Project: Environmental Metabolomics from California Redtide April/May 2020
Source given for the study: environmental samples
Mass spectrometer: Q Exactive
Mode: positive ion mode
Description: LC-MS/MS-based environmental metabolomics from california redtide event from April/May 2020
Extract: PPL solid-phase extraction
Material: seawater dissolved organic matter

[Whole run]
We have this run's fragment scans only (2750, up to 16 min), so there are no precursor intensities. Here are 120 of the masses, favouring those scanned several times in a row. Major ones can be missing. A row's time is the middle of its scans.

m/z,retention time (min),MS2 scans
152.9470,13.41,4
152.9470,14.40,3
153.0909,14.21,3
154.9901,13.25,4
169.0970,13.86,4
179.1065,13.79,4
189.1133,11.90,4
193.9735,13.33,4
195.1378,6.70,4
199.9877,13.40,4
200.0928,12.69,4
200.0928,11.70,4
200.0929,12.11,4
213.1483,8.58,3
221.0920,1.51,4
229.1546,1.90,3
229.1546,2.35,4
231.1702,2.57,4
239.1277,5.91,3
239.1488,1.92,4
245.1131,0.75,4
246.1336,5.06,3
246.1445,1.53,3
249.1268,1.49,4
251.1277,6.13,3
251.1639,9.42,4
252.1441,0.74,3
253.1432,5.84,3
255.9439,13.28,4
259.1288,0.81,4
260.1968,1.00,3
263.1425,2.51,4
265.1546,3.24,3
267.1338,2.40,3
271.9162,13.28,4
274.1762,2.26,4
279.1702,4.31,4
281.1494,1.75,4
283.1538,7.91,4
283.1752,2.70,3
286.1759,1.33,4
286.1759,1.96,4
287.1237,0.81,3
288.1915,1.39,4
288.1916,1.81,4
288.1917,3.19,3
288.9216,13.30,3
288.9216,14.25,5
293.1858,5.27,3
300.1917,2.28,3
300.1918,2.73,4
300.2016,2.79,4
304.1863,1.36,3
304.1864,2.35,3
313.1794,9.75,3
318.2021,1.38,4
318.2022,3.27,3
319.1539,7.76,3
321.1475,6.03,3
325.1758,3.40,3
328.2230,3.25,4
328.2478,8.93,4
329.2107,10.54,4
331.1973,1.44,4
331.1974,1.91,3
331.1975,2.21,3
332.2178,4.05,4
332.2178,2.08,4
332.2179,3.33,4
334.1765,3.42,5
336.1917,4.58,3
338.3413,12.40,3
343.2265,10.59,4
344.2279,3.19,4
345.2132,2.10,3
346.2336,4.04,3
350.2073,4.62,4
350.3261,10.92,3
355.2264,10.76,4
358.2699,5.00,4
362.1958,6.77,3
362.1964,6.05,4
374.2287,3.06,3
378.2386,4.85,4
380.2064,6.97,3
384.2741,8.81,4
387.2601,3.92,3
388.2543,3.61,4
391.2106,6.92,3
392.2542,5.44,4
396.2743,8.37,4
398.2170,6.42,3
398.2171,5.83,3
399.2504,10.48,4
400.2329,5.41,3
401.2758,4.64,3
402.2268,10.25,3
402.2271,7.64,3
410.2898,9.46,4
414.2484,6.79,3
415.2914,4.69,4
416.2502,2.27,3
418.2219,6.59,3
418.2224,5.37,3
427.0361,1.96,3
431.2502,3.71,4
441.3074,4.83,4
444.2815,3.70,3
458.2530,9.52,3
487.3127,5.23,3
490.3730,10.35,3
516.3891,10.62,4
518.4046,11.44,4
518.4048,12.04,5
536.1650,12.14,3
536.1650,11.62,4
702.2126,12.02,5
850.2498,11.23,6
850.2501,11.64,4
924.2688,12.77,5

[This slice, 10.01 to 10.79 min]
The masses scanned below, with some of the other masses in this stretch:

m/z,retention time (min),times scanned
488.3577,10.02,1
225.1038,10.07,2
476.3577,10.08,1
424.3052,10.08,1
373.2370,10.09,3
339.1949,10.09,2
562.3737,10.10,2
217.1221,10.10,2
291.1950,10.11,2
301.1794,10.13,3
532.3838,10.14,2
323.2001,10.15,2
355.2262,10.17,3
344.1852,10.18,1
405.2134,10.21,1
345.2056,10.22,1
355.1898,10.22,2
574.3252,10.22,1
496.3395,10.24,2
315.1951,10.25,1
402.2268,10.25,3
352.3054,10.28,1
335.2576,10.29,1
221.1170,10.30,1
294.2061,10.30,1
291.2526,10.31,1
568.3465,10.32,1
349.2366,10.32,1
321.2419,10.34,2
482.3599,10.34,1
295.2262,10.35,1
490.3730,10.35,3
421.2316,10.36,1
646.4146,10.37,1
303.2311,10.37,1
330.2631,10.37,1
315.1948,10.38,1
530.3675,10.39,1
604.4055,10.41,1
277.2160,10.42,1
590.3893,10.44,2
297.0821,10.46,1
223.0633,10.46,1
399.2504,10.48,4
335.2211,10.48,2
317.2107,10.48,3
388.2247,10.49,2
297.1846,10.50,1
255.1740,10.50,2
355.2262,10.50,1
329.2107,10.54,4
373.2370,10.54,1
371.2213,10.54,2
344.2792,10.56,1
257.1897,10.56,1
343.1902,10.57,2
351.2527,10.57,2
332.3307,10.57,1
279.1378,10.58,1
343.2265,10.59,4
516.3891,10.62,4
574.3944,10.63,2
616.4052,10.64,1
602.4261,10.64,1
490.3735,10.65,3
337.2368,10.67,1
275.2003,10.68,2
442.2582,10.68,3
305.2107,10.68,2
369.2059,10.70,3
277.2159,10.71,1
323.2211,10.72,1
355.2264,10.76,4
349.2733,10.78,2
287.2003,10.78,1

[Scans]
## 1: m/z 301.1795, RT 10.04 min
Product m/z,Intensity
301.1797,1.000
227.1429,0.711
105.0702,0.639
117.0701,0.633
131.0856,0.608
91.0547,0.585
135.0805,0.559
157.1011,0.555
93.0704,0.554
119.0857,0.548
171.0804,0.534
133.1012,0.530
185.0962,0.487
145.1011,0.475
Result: Assigned ions: 227.1429 C16H19O+, 135.0805 C9H11O+, 131.0856 C10H11+, 117.0701 C9H9+, 105.0702 C8H9+, 91.0547 C7H7+. Ion formula C19H25O3+; adduct and structure open. (p = 1.00)

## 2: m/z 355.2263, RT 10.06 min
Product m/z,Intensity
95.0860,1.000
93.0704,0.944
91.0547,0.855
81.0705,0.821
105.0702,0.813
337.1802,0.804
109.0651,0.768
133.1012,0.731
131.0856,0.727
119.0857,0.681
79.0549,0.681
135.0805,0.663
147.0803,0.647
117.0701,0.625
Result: Assigned ions: 109.0651 C7H9O+, 105.0702 C8H9+, 95.0860 C7H11+, 93.0704 C7H9+, 91.0547 C7H7+, 81.0705 C6H9+. Ion formula C23H31O3+; adduct and structure open. (p = 1.00)

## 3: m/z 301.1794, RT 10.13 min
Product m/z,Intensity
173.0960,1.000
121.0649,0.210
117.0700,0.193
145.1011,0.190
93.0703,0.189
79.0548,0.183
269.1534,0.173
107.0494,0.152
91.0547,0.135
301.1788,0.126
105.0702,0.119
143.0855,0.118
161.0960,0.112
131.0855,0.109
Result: Ion formula C19H25O3+; adduct and structure open. (p = 1.00)

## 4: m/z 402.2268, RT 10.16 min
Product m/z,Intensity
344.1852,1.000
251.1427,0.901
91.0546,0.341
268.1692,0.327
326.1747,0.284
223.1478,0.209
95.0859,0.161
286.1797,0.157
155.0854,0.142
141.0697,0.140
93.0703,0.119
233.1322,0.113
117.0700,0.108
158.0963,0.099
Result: Peaks explained: 344.1852 C20H26NO4+, 251.1427 C18H19O+. Ion formula C23H32NO5+; adduct and structure open. (p = 0.95)

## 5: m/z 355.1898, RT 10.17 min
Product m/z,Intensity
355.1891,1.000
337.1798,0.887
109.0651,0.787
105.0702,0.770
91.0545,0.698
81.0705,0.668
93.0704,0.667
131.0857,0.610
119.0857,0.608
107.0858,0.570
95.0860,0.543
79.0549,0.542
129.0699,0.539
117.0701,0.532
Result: Peaks explained: 337.1798 C22H25O3+, 109.0651 C7H9O+, 105.0702 C8H9+, 93.0704 C7H9+, 91.0545 C7H7+, 81.0705 C6H9+. Ion formula C22H27O4+; adduct and structure open. (p = 0.97)

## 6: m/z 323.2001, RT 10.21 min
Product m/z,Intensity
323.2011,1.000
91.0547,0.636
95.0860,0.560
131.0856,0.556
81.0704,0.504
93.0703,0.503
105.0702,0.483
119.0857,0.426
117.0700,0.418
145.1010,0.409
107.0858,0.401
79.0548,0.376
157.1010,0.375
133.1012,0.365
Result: Fragments: 131.0856 C10H11+, 95.0860 C7H11+, 91.0547 C7H7+. Ion formula C22H27O2+; adduct and structure open. (p = 0.99)

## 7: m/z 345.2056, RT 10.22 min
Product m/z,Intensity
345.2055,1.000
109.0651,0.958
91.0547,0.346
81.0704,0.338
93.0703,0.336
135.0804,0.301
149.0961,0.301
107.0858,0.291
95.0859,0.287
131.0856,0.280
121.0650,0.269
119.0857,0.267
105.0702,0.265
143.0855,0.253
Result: Fragments: 109.0651 C7H9O+, 91.0547 C7H7+, 81.0704 C6H9+. Ion formula C21H29O4+; adduct and structure open. (p = 1.00)

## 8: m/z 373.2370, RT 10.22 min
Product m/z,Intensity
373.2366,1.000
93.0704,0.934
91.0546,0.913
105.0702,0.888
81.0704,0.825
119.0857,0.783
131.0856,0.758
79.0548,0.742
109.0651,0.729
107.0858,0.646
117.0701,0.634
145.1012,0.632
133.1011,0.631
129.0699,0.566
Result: Assigned product ions: 131.0856 C10H11+, 119.0857 C9H11+, 105.0702 C8H9+, 93.0704 C7H9+, 91.0546 C7H7+, 81.0704 C6H9+. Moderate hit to Prorenoate, CC12CCC(=O)C=C1C1CC1C1C2CCC2(C)C1CCC2(O)CCC(=O)O; C23H32O4 as [M+H]+. The formula is firmer than the structure.

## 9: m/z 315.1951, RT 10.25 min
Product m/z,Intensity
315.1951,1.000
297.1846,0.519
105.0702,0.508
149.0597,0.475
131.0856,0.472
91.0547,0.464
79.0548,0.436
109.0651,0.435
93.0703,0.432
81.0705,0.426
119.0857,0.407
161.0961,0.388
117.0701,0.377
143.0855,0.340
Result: Assigned ions: 297.1846 C20H25O2+, 149.0597 C9H9O2+, 131.0856 C10H11+, 105.0702 C8H9+. Ion formula C20H27O3+; adduct and structure open. (p = 1.00)

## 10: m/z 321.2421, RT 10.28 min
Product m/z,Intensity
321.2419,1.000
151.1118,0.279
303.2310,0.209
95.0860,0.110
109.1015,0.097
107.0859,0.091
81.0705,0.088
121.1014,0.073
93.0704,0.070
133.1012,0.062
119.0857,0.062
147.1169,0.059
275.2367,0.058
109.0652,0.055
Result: Assigned ions: 151.1118 C10H15O+, 109.1015 C8H13+, 107.0859 C8H11+, 95.0860 C7H11+. Ion C20H33O3+, likely [M+H]+ of C20H32O3; structure open. (p = 0.84).
Chance of each structure for C20H32O3 [M+H]+:
  26% 11-(3,4-dimethyl-5-propylfuran-2-yl)undec-10-enoic acid, CCCc1oc(C=CCCCCCCCCC(=O)O)c(C)c1C
  16% 6-Oxocativic acid, CC1=CC(=O)C2C(C)(C)CCCC2(C)C1CCC(C)CC(=O)O
  58% none of these

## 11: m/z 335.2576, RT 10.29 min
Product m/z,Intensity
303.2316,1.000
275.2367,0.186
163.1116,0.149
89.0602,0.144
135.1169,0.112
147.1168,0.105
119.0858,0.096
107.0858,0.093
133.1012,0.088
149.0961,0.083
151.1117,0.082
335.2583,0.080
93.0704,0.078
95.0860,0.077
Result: Fragment formulas: 303.2316 C20H31O2+, 275.2367 C19H31O+, 163.1116 C11H15O+, 147.1168 C11H15+, 135.1169 C10H15+, 119.0858 C9H11+. Ion C21H35O3+, likely [M+H]+ of C21H34O3; structure open. (p = 0.88)

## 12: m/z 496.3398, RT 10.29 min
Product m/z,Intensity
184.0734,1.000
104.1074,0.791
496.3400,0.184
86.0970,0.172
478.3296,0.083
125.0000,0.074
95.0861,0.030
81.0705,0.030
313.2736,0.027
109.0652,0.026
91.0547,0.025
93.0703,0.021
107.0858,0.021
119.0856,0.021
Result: Fragment formulas: 478.3296 C24H49NO6P+, 184.0734 C5H15NO4P+, 104.1074 C5H14NO+, 86.0970 C5H12N+. Fragments are those of a lysophosphatidylcholine. Mass fits LPC 16:0, C24H50NO7P, as [M+H]+.

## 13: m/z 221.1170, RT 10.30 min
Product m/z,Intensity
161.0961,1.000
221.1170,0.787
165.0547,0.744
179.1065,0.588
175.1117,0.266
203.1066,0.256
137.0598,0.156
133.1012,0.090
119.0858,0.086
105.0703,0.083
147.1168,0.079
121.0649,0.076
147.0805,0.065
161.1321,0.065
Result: Assigned ions: 203.1066 C13H15O2+, 179.1065 C11H15O2+, 175.1117 C12H15O+, 165.0547 C9H9O3+, 161.0961 C11H13O+, 137.0598 C8H9O2+. Ion formula C13H17O3+; adduct and structure open. (p = 1.00)

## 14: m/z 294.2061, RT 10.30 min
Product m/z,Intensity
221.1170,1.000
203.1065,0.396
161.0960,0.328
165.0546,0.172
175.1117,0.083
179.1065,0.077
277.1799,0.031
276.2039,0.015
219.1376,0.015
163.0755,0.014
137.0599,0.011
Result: Fragments: 221.1170 C13H17O3+, 175.1117 C12H15O+, 165.0546 C9H9O3+, 161.0960 C11H13O+. Ion formula C17H28NO3+; adduct and structure open. (p = 1.00)

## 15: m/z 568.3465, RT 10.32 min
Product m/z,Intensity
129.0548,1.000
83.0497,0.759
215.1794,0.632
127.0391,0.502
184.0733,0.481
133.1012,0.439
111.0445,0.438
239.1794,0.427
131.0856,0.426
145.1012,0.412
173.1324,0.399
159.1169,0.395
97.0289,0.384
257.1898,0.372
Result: Candidate ion formulas, none certain: C30H50NO9+ 0.45. Fragments with one fitting formula: 131.0856 C10H11+, 129.0548 C6H9O3+, 127.0391 C6H7O3+, 111.0445 C6H7O2+, 83.0497 C5H7O+.

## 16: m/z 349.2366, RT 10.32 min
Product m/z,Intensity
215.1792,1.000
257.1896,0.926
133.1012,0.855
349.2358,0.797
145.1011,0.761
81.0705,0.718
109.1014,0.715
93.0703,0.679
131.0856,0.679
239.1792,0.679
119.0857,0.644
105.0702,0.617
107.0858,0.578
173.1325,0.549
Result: Fragment formulas: 257.1896 C18H25O+, 215.1792 C16H23+. Ion formula C21H33O4+; adduct and structure open. (p = 1.00)

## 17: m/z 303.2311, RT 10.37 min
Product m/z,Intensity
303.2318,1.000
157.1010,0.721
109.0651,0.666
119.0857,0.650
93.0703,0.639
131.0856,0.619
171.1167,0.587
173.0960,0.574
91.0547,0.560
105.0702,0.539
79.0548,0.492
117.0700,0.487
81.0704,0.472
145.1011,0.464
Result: Fragment formulas: 171.1167 C13H15+, 157.1010 C12H13+, 131.0856 C10H11+, 119.0857 C9H11+, 109.0651 C7H9O+, 93.0703 C7H9+. Ion formula C20H31O2+; adduct and structure open. (p = 1.00)

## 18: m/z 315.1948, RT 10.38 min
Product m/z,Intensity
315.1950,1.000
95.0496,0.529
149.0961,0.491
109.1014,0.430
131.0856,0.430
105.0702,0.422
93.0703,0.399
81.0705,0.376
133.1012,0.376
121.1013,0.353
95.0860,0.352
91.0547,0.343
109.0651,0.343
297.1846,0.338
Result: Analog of 9-hydroxy-1,4a-dimethyl-7-propan-2-yl-2,3,4,9,10,10a-hexahydrophenanthrene-1-carboxylic acid (CC(C)c1ccc2c(c1)C(O)CC1C(C)(C(=O)O)CCCC21C); mass difference -2.0157, -H2. Likely C20H26O3, observed as [M+H]+. The scaffold is a hypothesis.

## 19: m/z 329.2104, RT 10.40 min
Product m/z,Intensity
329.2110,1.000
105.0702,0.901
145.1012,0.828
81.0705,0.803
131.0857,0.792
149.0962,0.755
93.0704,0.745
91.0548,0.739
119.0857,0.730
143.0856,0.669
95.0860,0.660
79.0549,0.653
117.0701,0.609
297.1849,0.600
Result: Assigned ions: 145.1012 C11H13+, 105.0702 C8H9+, 81.0705 C6H9+. Ion formula C21H29O3+; adduct and structure open. (p = 0.99)

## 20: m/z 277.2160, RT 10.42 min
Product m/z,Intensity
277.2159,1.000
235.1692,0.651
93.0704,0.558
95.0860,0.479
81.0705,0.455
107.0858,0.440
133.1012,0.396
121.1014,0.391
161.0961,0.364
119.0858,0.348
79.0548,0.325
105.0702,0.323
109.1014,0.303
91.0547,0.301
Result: Ion formula C18H29O2+; adduct and structure open. (p = 1.00)

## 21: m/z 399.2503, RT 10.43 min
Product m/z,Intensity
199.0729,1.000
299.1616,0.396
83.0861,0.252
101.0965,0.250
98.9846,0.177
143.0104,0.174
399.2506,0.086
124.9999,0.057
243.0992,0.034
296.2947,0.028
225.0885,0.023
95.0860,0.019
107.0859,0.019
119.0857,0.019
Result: Fragment formulas: 299.1616 C12H28O6P+, 199.0729 C6H16O5P+, 143.0104 C2H8O5P+, 101.0965 C6H13O+, 98.9846 H4O4P+, 83.0861 C6H11+. C18H39O7P, [M+H]+: Tri(butoxyethyl)phosphate or an isomer (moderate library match). CCCCOCCOP(=O)(OCCOCCCC)OCCOCCCC

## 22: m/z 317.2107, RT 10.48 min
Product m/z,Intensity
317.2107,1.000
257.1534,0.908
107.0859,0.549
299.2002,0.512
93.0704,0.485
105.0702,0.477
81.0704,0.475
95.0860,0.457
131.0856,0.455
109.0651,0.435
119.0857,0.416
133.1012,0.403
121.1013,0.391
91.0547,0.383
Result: Assigned product ions: 299.2002 C20H27O2+, 257.1534 C17H21O2+, 107.0859 C8H11+, 105.0702 C8H9+, 93.0704 C7H9+, 81.0704 C6H9+. Ion C20H29O3+, likely [M+H]+ of C20H28O3; structure open. (p = 0.72)

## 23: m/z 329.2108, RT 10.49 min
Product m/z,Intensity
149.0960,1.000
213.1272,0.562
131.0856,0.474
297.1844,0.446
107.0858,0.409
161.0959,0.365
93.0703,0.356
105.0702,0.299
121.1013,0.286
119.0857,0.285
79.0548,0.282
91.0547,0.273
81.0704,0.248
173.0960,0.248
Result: Peaks explained: 297.1844 C20H25O2+, 213.1272 C15H17O+, 161.0959 C11H13O+, 149.0960 C10H13O+, 131.0856 C10H11+, 107.0858 C8H11+. Ion formula C21H29O3+; adduct and structure open. (p = 1.00)

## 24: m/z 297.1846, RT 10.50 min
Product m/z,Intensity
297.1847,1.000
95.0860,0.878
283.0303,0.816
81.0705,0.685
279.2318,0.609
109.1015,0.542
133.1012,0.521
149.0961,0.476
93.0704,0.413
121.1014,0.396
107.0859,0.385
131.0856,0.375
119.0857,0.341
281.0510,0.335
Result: Peaks explained: 149.0961 C10H13O+, 109.1015 C8H13+, 107.0859 C8H11+, 95.0860 C7H11+, 93.0704 C7H9+, 81.0705 C6H9+. Ion formula C20H25O2+; adduct and structure open. (p = 1.00)

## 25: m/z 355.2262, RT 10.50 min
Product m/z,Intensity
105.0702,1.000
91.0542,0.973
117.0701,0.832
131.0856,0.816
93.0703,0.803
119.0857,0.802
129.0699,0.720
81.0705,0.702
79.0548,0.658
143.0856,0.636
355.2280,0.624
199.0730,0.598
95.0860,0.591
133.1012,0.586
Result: Peaks explained: 117.0701 C9H9+, 105.0702 C8H9+, 91.0542 C7H7+. Ion formula C23H31O3+; adduct and structure open. (p = 1.00)

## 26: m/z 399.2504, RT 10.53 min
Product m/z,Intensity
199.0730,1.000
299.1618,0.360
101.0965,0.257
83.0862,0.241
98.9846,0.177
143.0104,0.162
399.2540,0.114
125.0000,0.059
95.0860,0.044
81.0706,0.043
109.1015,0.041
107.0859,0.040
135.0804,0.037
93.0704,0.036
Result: [M+H]+ of C18H39O7P. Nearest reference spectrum Tri(butoxyethyl)phosphate, CCCCOCCOP(=O)(OCCOCCCC)OCCOCCCC; the fit is partial, so an isomer is as likely.

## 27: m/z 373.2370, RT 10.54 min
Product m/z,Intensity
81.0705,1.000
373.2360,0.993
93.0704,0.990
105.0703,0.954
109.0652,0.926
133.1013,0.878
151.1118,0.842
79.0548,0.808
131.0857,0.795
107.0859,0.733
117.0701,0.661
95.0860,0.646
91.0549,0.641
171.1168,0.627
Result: Assigned ions: 93.0704 C7H9+, 81.0705 C6H9+. Ion C23H33O4+, likely [M+H]+ of C23H32O4; structure open. (p = 0.79).
Chance of each structure for C23H32O4 [M+H]+:
  16% Prorenoate, CC12CCC(=O)C=C1C1CC1C1C2CCC2(C)C1CCC2(O)CCC(=O)O
  6% CCC=CCC(O)C=CC=CCC=CC=CC(C=O)CC=CCCOC=O
  78% none of these

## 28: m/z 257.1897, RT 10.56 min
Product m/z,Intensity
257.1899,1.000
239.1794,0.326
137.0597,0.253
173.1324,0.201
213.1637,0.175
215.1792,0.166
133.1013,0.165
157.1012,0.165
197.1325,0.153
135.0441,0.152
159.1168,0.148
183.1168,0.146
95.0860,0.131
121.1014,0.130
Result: Peaks explained: 239.1794 C18H23+, 173.1324 C13H17+. Ion formula C18H25O+; adduct and structure open. (p = 1.00)

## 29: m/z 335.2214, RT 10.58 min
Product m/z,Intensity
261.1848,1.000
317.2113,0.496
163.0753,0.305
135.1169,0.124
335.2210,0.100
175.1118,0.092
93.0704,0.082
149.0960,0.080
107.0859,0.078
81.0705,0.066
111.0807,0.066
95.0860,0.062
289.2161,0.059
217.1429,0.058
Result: Fragment formulas: 317.2113 C20H29O3+, 261.1848 C17H25O2+, 163.0753 C10H11O2+, 135.1169 C10H15+. Ion formula C20H31O4+; adduct and structure open. (p = 1.00)

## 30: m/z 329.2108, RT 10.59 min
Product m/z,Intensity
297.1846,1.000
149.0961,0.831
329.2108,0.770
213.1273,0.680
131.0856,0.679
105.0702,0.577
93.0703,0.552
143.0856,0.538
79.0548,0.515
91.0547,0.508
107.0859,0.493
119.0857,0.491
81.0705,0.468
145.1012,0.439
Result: Fragment formulas: 297.1846 C20H25O2+, 213.1273 C15H17O+, 149.0961 C10H13O+, 131.0856 C10H11+, 105.0702 C8H9+, 93.0703 C7H9+. Ion formula C21H29O3+; adduct and structure open. (p = 1.00)

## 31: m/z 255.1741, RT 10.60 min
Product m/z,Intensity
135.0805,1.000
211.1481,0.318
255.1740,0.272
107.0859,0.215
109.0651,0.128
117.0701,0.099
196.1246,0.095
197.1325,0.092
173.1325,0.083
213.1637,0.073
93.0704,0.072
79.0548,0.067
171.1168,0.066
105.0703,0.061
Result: Assigned product ions: 211.1481 C16H19+, 135.0805 C9H11O+, 109.0651 C7H9O+, 107.0859 C8H11+. Ion formula C18H23O+; adduct and structure open. (p = 0.99)

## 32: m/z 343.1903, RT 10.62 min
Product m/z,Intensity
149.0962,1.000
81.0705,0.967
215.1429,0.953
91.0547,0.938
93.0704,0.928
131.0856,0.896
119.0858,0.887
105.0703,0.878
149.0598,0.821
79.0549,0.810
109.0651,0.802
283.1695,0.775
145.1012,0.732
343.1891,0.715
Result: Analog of Exemestane (C=C1CC2C(CCC3(C)C(=O)CCC23)C2(C)C=CC(=O)C=C12); mass difference +46.0055, +CH2O2. So [M+H]+ of C21H26O4. Treat the relationship as a lead only.

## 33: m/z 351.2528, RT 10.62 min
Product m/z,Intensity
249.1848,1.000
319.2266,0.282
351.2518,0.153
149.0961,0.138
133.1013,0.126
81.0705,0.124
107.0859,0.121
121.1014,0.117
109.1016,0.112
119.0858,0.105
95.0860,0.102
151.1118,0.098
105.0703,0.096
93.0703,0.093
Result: Peaks explained: 319.2266 C20H31O3+, 249.1848 C16H25O2+, 149.0961 C10H13O+, 109.1016 C8H13+, 107.0859 C8H11+, 81.0705 C6H9+. Ion formula C21H35O4+; adduct and structure open. (p = 0.99)

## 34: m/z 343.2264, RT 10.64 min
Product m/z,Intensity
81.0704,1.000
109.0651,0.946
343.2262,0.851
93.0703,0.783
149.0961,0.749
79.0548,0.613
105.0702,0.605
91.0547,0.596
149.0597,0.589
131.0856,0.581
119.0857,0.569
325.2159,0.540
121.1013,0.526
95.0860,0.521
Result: Assigned ions: 109.0651 C7H9O+, 81.0704 C6H9+. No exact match. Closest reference: dydrogesterone, CC(=O)C1CCC2C3C=CC4=CC(=O)CCC4(C)C3CCC12C ([M+H]+ 313.2162), shifted by +30.0106 (+CH2O). Likely C22H30O3, observed as [M+H]+. The link is tentative.

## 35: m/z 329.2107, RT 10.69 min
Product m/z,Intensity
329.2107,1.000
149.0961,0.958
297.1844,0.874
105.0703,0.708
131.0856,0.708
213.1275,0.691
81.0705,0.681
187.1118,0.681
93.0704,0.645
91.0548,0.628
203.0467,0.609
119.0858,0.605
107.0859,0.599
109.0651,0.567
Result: Assigned ions: 297.1844 C20H25O2+, 149.0961 C10H13O+, 131.0856 C10H11+, 105.0703 C8H9+. Ion formula C21H29O3+; adduct and structure open. (p = 1.00)

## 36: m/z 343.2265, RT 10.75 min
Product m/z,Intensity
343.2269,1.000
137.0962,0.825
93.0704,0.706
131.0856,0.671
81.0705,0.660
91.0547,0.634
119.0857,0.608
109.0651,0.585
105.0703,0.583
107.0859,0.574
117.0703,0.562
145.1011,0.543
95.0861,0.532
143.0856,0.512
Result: Peaks explained: 137.0962 C9H13O+, 131.0856 C10H11+, 93.0704 C7H9+, 81.0705 C6H9+. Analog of dydrogesterone (CC(=O)C1CCC2C3C=CC4=CC(=O)CCC4(C)C3CCC12C); mass difference +30.0106, +CH2O. Ion C22H31O3+, neutral C22H30O3. The scaffold is a hypothesis.

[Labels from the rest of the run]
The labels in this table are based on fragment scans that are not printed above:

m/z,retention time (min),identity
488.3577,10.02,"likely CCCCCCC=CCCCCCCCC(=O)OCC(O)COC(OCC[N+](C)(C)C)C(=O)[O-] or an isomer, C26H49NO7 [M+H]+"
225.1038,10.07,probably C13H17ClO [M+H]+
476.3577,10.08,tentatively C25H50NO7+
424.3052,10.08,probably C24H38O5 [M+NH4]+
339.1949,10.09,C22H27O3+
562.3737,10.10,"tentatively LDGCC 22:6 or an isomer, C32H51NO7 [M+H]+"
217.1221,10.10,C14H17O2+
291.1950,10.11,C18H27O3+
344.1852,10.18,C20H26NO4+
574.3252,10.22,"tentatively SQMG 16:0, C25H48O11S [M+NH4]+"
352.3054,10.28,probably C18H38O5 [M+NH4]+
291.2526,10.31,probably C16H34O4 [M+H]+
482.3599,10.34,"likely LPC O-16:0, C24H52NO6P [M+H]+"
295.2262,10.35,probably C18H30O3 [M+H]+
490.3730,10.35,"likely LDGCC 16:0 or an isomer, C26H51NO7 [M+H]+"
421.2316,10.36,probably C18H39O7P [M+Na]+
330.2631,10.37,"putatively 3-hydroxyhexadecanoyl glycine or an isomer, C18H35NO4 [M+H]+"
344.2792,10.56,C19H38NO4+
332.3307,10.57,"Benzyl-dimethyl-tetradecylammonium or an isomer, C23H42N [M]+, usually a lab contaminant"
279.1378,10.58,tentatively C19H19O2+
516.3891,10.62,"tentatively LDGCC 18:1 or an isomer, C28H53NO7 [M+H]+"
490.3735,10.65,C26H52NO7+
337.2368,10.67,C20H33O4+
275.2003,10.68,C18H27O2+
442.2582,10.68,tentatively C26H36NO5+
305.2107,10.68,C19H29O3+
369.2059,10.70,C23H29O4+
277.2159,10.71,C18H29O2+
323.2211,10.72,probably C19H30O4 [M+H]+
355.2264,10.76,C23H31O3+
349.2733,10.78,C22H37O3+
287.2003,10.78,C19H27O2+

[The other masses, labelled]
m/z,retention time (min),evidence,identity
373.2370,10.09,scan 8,"tentatively Prorenoate or an isomer, C23H32O4 [M+H]+"
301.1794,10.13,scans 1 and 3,C19H25O3+
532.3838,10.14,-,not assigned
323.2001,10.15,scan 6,C22H27O2+
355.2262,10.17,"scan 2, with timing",probably [M+H-H2O]+ of the molecule that gives 373.2370 (tentatively Prorenoate or an isomer)
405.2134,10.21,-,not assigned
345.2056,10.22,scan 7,C21H29O4+
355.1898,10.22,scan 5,C22H27O4+
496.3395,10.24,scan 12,"LPC 16:0, C24H50NO7P [M+H]+"
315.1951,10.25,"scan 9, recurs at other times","C20H27O3+ (perhaps background, or a peak's tail)"
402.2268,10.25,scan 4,C23H32NO5+
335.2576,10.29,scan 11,probably C21H34O3 [M+H]+
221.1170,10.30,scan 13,C13H17O3+
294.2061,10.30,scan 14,C17H28NO3+
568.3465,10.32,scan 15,not assigned
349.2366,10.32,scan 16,C21H33O4+
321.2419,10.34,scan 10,probably C20H32O3 [M+H]+
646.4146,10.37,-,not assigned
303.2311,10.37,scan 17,C20H31O2+
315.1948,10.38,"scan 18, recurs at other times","probably C20H26O3 [M+H]+ (perhaps background, or a peak's tail)"
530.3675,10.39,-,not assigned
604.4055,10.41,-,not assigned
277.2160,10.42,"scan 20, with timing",probably [M+H-H2O]+ of the molecule that gives 295.2262 (C18H30O3)
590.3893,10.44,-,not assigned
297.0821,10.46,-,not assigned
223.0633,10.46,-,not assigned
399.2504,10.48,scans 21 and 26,"tentatively Tri(butoxyethyl)phosphate or an isomer, C18H39O7P [M+H]+, usually a lab contaminant"
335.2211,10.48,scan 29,C20H31O4+
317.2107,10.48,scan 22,probably C20H28O3 [M+H]+
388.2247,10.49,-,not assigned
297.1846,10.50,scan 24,C20H25O2+
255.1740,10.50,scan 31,C18H23O+
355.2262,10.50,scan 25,C23H31O3+
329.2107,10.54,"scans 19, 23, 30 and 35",C21H29O3+
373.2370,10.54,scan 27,probably C23H32O4 [M+H]+
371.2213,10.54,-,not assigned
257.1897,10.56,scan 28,C18H25O+
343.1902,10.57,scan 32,probably C21H26O4 [M+H]+
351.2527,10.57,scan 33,C21H35O4+
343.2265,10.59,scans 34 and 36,probably C22H30O3 [M+H]+
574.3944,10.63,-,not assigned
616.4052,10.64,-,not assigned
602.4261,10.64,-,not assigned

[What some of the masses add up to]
- At 10.09 min, 2 masses probably come from one molecule, tentatively Prorenoate or an isomer (C23H32O4): 373.2370 [M+H]+ and 355.2262 [M+H-H2O]+.
- At 10.35 min, 2 masses probably come from one molecule, C18H30O3: 295.2262 [M+H]+ and 277.2160 [M+H-H2O]+.